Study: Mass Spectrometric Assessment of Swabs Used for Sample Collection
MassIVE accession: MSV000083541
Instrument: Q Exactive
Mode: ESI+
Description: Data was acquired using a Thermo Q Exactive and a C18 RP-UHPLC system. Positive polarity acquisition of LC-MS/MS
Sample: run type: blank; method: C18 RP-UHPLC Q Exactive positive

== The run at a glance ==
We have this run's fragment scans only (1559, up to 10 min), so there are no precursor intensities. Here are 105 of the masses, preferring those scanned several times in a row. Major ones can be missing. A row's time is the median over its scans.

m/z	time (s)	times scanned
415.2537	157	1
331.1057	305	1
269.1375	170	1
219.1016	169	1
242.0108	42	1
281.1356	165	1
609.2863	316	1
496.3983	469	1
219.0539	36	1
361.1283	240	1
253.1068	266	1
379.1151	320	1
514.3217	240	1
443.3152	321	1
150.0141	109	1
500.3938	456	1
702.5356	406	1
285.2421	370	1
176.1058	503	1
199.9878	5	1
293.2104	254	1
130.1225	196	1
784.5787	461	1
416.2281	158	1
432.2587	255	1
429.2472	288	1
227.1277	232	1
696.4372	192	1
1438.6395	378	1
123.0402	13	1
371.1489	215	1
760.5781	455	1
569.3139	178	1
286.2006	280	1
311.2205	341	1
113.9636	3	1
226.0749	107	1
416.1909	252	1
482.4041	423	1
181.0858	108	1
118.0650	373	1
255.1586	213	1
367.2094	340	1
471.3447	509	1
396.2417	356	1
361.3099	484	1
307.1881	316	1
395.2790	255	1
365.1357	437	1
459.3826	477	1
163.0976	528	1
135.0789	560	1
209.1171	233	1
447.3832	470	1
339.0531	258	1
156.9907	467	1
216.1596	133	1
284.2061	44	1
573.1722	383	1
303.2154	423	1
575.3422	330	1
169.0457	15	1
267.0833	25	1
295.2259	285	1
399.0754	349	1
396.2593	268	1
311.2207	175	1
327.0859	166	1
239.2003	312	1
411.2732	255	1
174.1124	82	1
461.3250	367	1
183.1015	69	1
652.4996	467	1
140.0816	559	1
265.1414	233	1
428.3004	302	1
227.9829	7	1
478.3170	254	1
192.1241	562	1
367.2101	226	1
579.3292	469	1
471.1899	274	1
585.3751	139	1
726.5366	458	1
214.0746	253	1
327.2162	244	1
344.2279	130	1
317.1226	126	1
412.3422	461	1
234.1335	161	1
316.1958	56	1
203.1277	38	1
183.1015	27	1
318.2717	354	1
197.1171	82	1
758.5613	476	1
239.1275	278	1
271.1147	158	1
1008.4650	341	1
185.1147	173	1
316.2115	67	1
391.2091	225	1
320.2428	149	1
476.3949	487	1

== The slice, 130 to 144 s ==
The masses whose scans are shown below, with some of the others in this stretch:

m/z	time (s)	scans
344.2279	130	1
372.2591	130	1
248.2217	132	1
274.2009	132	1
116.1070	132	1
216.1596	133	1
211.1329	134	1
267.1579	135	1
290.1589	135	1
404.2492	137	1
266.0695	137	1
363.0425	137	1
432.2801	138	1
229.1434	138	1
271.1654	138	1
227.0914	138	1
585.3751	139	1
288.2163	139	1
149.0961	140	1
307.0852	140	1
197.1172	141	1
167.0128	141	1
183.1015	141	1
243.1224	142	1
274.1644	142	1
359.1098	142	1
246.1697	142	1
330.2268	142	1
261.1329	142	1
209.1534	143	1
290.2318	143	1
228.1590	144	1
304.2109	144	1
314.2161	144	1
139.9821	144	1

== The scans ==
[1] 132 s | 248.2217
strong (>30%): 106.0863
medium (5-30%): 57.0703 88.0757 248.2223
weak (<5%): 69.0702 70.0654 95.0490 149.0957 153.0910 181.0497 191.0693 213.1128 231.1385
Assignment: Ion C13H30NO3+, likely [M+H]+ of C13H29NO3; structure open. (p = 0.82).
Annotated peaks:
- 57.0703 C4H9+
- 88.0757 C4H10NO+
- 106.0863 C4H12NO2+
- 248.2223 precursor

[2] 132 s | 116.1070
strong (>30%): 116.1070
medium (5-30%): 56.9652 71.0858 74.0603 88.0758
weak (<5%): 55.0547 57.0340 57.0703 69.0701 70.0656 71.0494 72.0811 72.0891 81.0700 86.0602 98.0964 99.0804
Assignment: Composition C6H14NO+; not identified further. (p = 1.00).
Annotated peaks:
- 57.0340 C3H5O+
- 57.0703 C4H9+
- 71.0494 C4H7O+
- 71.0858 C5H11+
- 74.0603 C3H8NO+
- 86.0602 C4H8NO+
- 88.0758 C4H10NO+
- 99.0804 C6H11O+
- 116.1070 precursor

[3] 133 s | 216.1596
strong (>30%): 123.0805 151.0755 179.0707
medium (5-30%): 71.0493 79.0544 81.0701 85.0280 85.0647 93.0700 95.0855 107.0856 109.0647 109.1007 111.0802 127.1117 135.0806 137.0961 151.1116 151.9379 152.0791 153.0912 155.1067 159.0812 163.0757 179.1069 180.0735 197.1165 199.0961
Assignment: Ion formula probably C11H22NO3+. Much of the strong signal is not assigned to this ion.

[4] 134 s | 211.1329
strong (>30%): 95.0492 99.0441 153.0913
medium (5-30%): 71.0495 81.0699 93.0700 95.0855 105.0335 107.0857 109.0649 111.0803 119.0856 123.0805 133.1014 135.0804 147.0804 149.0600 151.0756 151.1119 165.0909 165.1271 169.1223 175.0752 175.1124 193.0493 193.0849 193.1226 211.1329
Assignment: Composition C12H19O3+; not identified further. (p = 1.00).
Annotated peaks:
- 71.0495 C4H7O+
- 81.0699 C6H9+
- 93.0700 C7H9+
- 95.0492 C6H7O+
- 95.0855 C7H11+
- 99.0441 C5H7O2+
- 105.0335 C7H5O+
- 107.0857 C8H11+
- 109.0649 C7H9O+
- 111.0803 C7H11O+
- 119.0856 C9H11+
- 123.0805 C8H11O+
- 133.1014 C10H13+
- 135.0804 C9H11O+
- 147.0804 C10H11O+
- 149.0600 C9H9O2+
- 151.0756 C9H11O2+
- 151.1119 C10H15O+
- 153.0913 C9H13O2+
- 165.0909 C10H13O2+
- 165.1271 C11H17O+
- 169.1223 C10H17O2+
- 175.1124 C12H15O+
- 193.1226 C12H17O2+
- 211.1329 precursor

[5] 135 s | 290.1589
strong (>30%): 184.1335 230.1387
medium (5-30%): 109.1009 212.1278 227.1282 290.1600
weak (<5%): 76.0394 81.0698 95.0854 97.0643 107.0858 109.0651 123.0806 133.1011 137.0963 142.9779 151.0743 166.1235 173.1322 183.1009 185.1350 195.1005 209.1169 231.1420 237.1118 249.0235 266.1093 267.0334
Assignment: Ion C13H24NO6+, likely [M+H]+ of C13H23NO6; structure open. (p = 0.95).
Annotated peaks:
- 76.0394 C2H6NO2+
- 109.0651 C7H9O+
- 109.1009 C8H13+
- 123.0806 C8H11O+
- 133.1011 C10H13+
- 137.0963 C9H13O+
- 166.1235 C10H16NO+
- 184.1335 C10H18NO2+
- 209.1169 C12H17O3+
- 212.1278 C11H18NO3+
- 227.1282 C12H19O4+
- 230.1387 C11H20NO4+
- 290.1600 precursor

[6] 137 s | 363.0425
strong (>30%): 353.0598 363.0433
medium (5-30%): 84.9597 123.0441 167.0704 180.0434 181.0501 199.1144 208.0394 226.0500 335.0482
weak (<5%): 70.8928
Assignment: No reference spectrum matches. No confident formula. Losses from the precursor: CO to 335.0482. By mass alone: 123.0441 C7H7O2+.

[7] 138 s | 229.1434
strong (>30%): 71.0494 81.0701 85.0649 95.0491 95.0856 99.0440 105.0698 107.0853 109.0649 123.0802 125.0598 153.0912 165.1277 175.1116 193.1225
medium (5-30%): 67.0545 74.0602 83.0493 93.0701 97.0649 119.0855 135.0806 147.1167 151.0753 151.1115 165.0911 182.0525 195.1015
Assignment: Ion C12H21O4+, likely [M+H]+ of C12H20O4; structure open. (p = 0.96).
Annotated peaks:
- 67.0545 C5H7+
- 71.0494 C4H7O+
- 81.0701 C6H9+
- 83.0493 C5H7O+
- 85.0649 C5H9O+
- 93.0701 C7H9+
- 95.0491 C6H7O+
- 95.0856 C7H11+
- 97.0649 C6H9O+
- 99.0440 C5H7O2+
- 105.0698 C8H9+
- 107.0853 C8H11+
- 109.0649 C7H9O+
- 119.0855 C9H11+
- 123.0802 C8H11O+
- 125.0598 C7H9O2+
- 135.0806 C9H11O+
- 147.1167 C11H15+
- 151.0753 C9H11O2+
- 151.1115 C10H15O+
- 153.0912 C9H13O2+
- 165.0911 C10H13O2+
- 165.1277 C11H17O+
- 175.1116 C12H15O+
- 193.1225 C12H17O2+
- 195.1015 C11H15O3+

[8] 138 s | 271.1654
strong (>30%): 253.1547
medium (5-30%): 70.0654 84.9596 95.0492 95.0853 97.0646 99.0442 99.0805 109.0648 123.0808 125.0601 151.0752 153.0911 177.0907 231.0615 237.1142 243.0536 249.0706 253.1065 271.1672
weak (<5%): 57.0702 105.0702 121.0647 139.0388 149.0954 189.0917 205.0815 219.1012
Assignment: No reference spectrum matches. Tentative formulas, best first: C13H23N2O4+ 0.87. Top candidate: [M+H]+ of C13H22N2O4. Under C13H23N2O4+: assigned product ions: 253.1547 C13H21N2O3+, 189.0917 C12H13O2+, 177.0907 C11H13O2+, 153.0911 C9H13O2+, 151.0752 C9H11O2+, 149.0954 C10H13O+, 125.0601 C7H9O2+, 123.0808 C8H11O+, 109.0648 C7H9O+, 105.0702 C8H9+, 99.0805 C6H11O+, 99.0442 C5H7O2+, 97.0646 C6H9O+, 95.0853 C7H11+, 95.0492 C6H7O+, 70.0654 C4H8N+, 57.0702 C4H9+. Losses from the precursor: H2O to 253.1547.

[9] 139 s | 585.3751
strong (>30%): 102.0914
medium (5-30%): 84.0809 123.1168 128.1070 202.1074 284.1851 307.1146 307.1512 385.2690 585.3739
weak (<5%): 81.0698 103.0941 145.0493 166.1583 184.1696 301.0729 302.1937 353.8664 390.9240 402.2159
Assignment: Ion formula probably C30H53N2O9+. (p = 0.69).
Annotated peaks:
- 81.0698 C6H9+
- 84.0809 C5H10N+
- 102.0914 C5H12NO+
- 123.1168 C9H15+
- 128.1070 C7H14NO+
- 145.0493 C6H9O4+
- 202.1074 C9H16NO4+
- 284.1851 C15H26NO4+
- 307.1146 C11H19N2O8+
- 307.1512 C12H23N2O7+
- 385.2690 C20H37N2O5+
- 585.3739 precursor
Ranked candidates for C30H52N2O9 [M+H]+:
- CC1(C)CC(OC(=O)CCC(=O)OC2CC(C)(C)N(CCOC(=O)CCC(=O)O)C(C)(C)C2)CC(C)(C)N1CCO (in silico), p=10%
- none of these, p=90%

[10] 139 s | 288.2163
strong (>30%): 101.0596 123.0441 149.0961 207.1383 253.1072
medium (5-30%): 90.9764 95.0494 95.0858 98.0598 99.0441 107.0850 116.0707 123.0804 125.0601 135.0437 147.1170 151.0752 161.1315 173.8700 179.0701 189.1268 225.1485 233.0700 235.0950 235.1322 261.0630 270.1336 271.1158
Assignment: Ion formula probably C15H30NO4+. This spectrum alone may not be enough to confirm it. (p = 0.67).
Annotated peaks:
- 95.0494 C6H7O+
- 95.0858 C7H11+
- 99.0441 C5H7O2+
- 101.0596 C5H9O2+
- 107.0850 C8H11+
- 123.0441 C7H7O2+
- 123.0804 C8H11O+
- 125.0601 C7H9O2+
- 135.0437 C8H7O2+
- 147.1170 C11H15+
- 149.0961 C10H13O+
- 151.0752 C9H11O2+
- 161.1315 C12H17+
- 189.1268 C13H17O+
- 207.1383 C13H19O2+
- 225.1485 C13H21O3+

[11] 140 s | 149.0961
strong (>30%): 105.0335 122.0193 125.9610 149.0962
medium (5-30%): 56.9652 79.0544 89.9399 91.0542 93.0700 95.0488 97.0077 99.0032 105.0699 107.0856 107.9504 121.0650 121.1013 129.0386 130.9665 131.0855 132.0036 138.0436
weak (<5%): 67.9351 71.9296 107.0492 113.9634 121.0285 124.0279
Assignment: Composition C10H13O+; not identified further.

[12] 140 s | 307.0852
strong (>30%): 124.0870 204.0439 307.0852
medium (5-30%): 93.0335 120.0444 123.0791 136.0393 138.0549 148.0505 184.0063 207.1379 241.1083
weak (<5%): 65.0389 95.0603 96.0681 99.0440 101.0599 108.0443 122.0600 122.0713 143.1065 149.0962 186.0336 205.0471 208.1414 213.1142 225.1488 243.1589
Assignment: [M+H]+ of C13H14N4O3S, probably Cc1cc(C)nc(NS(=O)(=O)c2ccc(NC=O)cc2)n1. (p = 0.73).
Annotated peaks:
- 65.0389 C5H5+
- 93.0335 C6H5O+
- 101.0599 C5H9O2+
- 108.0443 C6H6NO+
- 120.0444 C7H6NO+ (*c1ccc(NC=O)cc1)
- 122.0713 C6H8N3+ (*Nc1nc(C)cc(C)n1)
- 123.0791 C6H9N3+•
- 124.0870 C6H10N3+ (*Nc1nc(C)cc(C)n1)
- 136.0393 C7H6NO2+
- 138.0549 C7H8NO2+
- 148.0505 C7H6N3O+
- 149.0962 C10H13O+
- 184.0063 C7H6NO3S+ (*S(=O)(=O)c1ccc(NC=O)cc1)
- 204.0439 C6H10N3O3S+
- 241.1083 C13H13N4O+
- 307.0852 precursor
Ranked candidates for C13H14N4O3S [M+H]+:
- Cc1cc(C)nc(NS(=O)(=O)c2ccc(NC=O)cc2)n1, p=73%
- none of these, p=27%

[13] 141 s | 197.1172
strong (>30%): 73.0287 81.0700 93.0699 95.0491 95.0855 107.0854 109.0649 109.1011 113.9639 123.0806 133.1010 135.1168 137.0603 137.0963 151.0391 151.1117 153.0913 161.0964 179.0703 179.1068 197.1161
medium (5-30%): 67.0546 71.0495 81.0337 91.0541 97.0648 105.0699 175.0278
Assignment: Composition C11H17O3+; not identified further. (p = 1.00).
Annotated peaks:
- 67.0546 C5H7+
- 71.0495 C4H7O+
- 73.0287 C3H5O2+
- 81.0337 C5H5O+
- 81.0700 C6H9+
- 91.0541 C7H7+
- 93.0699 C7H9+
- 95.0491 C6H7O+
- 95.0855 C7H11+
- 97.0648 C6H9O+
- 105.0699 C8H9+
- 107.0854 C8H11+
- 109.0649 C7H9O+
- 109.1011 C8H13+
- 123.0806 C8H11O+
- 133.1010 C10H13+
- 135.1168 C10H15+
- 137.0603 C8H9O2+
- 137.0963 C9H13O+
- 151.1117 C10H15O+
- 153.0913 C9H13O2+
- 161.0964 C11H13O+
- 179.1068 C11H15O2+
- 197.1161 precursor

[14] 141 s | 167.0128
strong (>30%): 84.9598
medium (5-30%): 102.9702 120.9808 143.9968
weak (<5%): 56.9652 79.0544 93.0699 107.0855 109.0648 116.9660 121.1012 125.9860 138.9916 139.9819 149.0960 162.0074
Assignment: Reads as inorganic or metal-containing ion. (p = 0.80)

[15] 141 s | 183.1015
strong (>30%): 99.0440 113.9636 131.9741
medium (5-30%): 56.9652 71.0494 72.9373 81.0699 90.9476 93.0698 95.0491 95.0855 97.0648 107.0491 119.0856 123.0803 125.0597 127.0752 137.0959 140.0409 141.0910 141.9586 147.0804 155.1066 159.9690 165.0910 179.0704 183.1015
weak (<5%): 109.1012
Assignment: Ion C10H15O3+, likely [M+H]+ of C10H14O3; structure open. Much of the strong signal is not assigned to this ion.

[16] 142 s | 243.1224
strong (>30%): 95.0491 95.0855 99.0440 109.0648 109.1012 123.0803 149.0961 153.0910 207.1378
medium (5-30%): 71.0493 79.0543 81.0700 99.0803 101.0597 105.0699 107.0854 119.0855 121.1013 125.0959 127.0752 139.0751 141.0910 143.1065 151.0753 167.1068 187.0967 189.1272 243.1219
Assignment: Composition C12H19O5+; not identified further. (p = 0.94).
Annotated peaks:
- 71.0493 C4H7O+
- 79.0543 C6H7+
- 81.0700 C6H9+
- 95.0491 C6H7O+
- 95.0855 C7H11+
- 99.0440 C5H7O2+
- 99.0803 C6H11O+
- 101.0597 C5H9O2+
- 105.0699 C8H9+
- 107.0854 C8H11+
- 109.0648 C7H9O+
- 109.1012 C8H13+
- 119.0855 C9H11+
- 121.1013 C9H13+
- 123.0803 C8H11O+
- 125.0959 C8H13O+
- 127.0752 C7H11O2+
- 139.0751 C8H11O2+
- 141.0910 C8H13O2+
- 143.1065 C8H15O2+
- 149.0961 C10H13O+
- 151.0753 C9H11O2+
- 153.0910 C9H13O2+
- 167.1068 C10H15O2+
- 187.0967 C9H15O4+
- 243.1219 precursor

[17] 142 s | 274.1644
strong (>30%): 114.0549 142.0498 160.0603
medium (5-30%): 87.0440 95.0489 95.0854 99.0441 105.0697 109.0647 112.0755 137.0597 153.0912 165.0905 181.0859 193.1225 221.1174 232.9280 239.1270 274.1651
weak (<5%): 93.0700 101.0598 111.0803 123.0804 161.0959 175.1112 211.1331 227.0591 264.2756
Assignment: Ion formula probably C13H24NO5+. (p = 0.78).
Annotated peaks:
- 87.0440 C4H7O2+
- 93.0700 C7H9+
- 95.0489 C6H7O+
- 95.0854 C7H11+
- 99.0441 C5H7O2+
- 101.0598 C5H9O2+
- 105.0697 C8H9+
- 109.0647 C7H9O+
- 111.0803 C7H11O+
- 112.0755 C6H10NO+
- 114.0549 C5H8NO2+
- 123.0804 C8H11O+
- 137.0597 C8H9O2+
- 142.0498 C6H8NO3+
- 153.0912 C9H13O2+
- 160.0603 C6H10NO4+
- 161.0959 C11H13O+
- 165.0905 C10H13O2+
- 175.1112 C12H15O+
- 181.0859 C10H13O3+
- 193.1225 C12H17O2+
- 211.1331 C12H19O3+
- 221.1174 C13H17O3+
- 239.1270 C13H19O4+
- 274.1651 precursor

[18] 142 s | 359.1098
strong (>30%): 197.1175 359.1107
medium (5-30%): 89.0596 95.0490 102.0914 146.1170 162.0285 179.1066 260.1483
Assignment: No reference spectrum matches. No confident formula. By mass alone: 102.0914 C5H12NO+, 89.0596 C4H9O2+.

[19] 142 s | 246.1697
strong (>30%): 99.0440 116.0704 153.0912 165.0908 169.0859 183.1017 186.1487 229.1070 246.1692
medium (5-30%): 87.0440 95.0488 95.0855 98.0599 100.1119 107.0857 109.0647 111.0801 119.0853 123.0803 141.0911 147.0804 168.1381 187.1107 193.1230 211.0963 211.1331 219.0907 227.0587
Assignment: Composition C12H24NO4+; not identified further. (p = 0.99).
Annotated peaks:
- 87.0440 C4H7O2+
- 95.0488 C6H7O+
- 95.0855 C7H11+
- 99.0440 C5H7O2+
- 107.0857 C8H11+
- 109.0647 C7H9O+
- 111.0801 C7H11O+
- 119.0853 C9H11+
- 123.0803 C8H11O+
- 141.0911 C8H13O2+
- 147.0804 C10H11O+
- 153.0912 C9H13O2+
- 165.0908 C10H13O2+
- 168.1381 C10H18NO+
- 169.0859 C9H13O3+
- 183.1017 C10H15O3+
- 186.1487 C10H20NO2+
- 193.1230 C12H17O2+
- 211.1331 C12H19O3+
- 246.1692 precursor

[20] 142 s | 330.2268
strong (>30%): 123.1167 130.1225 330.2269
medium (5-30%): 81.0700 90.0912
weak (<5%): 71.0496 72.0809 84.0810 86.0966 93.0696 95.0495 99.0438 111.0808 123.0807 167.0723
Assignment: Ion C17H32NO5+, likely [M+H]+ of C17H31NO5; structure open. (p = 0.96).
Annotated peaks:
- 81.0700 C6H9+
- 86.0966 C5H12N+
- 90.0912 C4H12NO+
- 123.1167 C9H15+
- 130.1225 C7H16NO+
- 330.2269 precursor

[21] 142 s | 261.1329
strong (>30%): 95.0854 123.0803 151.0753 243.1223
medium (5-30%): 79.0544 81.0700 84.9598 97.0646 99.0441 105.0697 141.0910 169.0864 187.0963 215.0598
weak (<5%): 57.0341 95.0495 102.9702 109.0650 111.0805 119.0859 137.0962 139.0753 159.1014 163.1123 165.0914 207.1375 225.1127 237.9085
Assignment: Ion C12H21O6+, likely [M+H]+ of C12H20O6; structure open. (p = 0.80).
Annotated peaks:
- 79.0544 C6H7+
- 81.0700 C6H9+
- 95.0854 C7H11+
- 97.0646 C6H9O+
- 99.0441 C5H7O2+
- 105.0697 C8H9+
- 109.0650 C7H9O+
- 123.0803 C8H11O+
- 141.0910 C8H13O2+
- 151.0753 C9H11O2+
- 159.1014 C8H15O3+
- 169.0864 C9H13O3+
- 187.0963 C9H15O4+
- 243.1223 C12H19O5+

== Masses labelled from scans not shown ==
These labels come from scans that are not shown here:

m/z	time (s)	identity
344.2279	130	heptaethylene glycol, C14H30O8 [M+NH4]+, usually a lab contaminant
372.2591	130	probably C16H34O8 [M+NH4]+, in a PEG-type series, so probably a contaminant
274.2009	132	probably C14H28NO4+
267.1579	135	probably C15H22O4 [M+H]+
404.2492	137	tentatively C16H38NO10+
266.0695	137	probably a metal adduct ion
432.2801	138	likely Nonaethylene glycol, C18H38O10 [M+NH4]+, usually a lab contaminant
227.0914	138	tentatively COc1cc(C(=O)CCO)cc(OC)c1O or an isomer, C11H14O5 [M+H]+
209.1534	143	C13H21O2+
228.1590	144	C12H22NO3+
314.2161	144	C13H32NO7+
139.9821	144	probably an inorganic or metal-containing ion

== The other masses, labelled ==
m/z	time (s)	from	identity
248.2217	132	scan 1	probably C13H29NO3 [M+H]+
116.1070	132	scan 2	C6H14NO+
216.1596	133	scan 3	tentatively C11H22NO3+ (the spectrum may be mixed)
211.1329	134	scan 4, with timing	probably [M+H-H2O]+ of the molecule that gives 229.1434 (C12H20O4)
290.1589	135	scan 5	probably C13H23NO6 [M+H]+
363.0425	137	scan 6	not assigned
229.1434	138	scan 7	probably C12H20O4 [M+H]+
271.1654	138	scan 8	not assigned
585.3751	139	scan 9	tentatively C30H53N2O9+
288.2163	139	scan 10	tentatively C15H30NO4+
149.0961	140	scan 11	probably C10H13O+
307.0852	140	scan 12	likely Cc1cc(C)nc(NS(=O)(=O)c2ccc(NC=O)cc2)n1, C13H14N4O3S [M+H]+
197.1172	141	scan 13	C11H17O3+
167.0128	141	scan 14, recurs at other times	probably an inorganic or metal-containing ion (perhaps background, or a peak's tail)
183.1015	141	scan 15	probably C10H14O3 [M+H]+ (the spectrum may be mixed)
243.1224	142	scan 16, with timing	probably [M+H-H2O]+ of the molecule that gives 261.1329 (C12H20O6)
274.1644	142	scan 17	tentatively C13H24NO5+
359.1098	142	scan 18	not assigned
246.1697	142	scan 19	C12H24NO4+
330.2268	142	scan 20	probably C17H31NO5 [M+H]+
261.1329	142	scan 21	probably C12H20O6 [M+H]+
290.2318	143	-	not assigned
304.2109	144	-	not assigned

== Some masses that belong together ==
- At 138 s, 2 masses probably come from one molecule, C12H20O4: 229.1434 [M+H]+ and 211.1329 [M+H-H2O]+.
- At 142 s, 2 masses probably come from one molecule, C12H20O6: 261.1329 [M+H]+ and 243.1224 [M+H-H2O]+.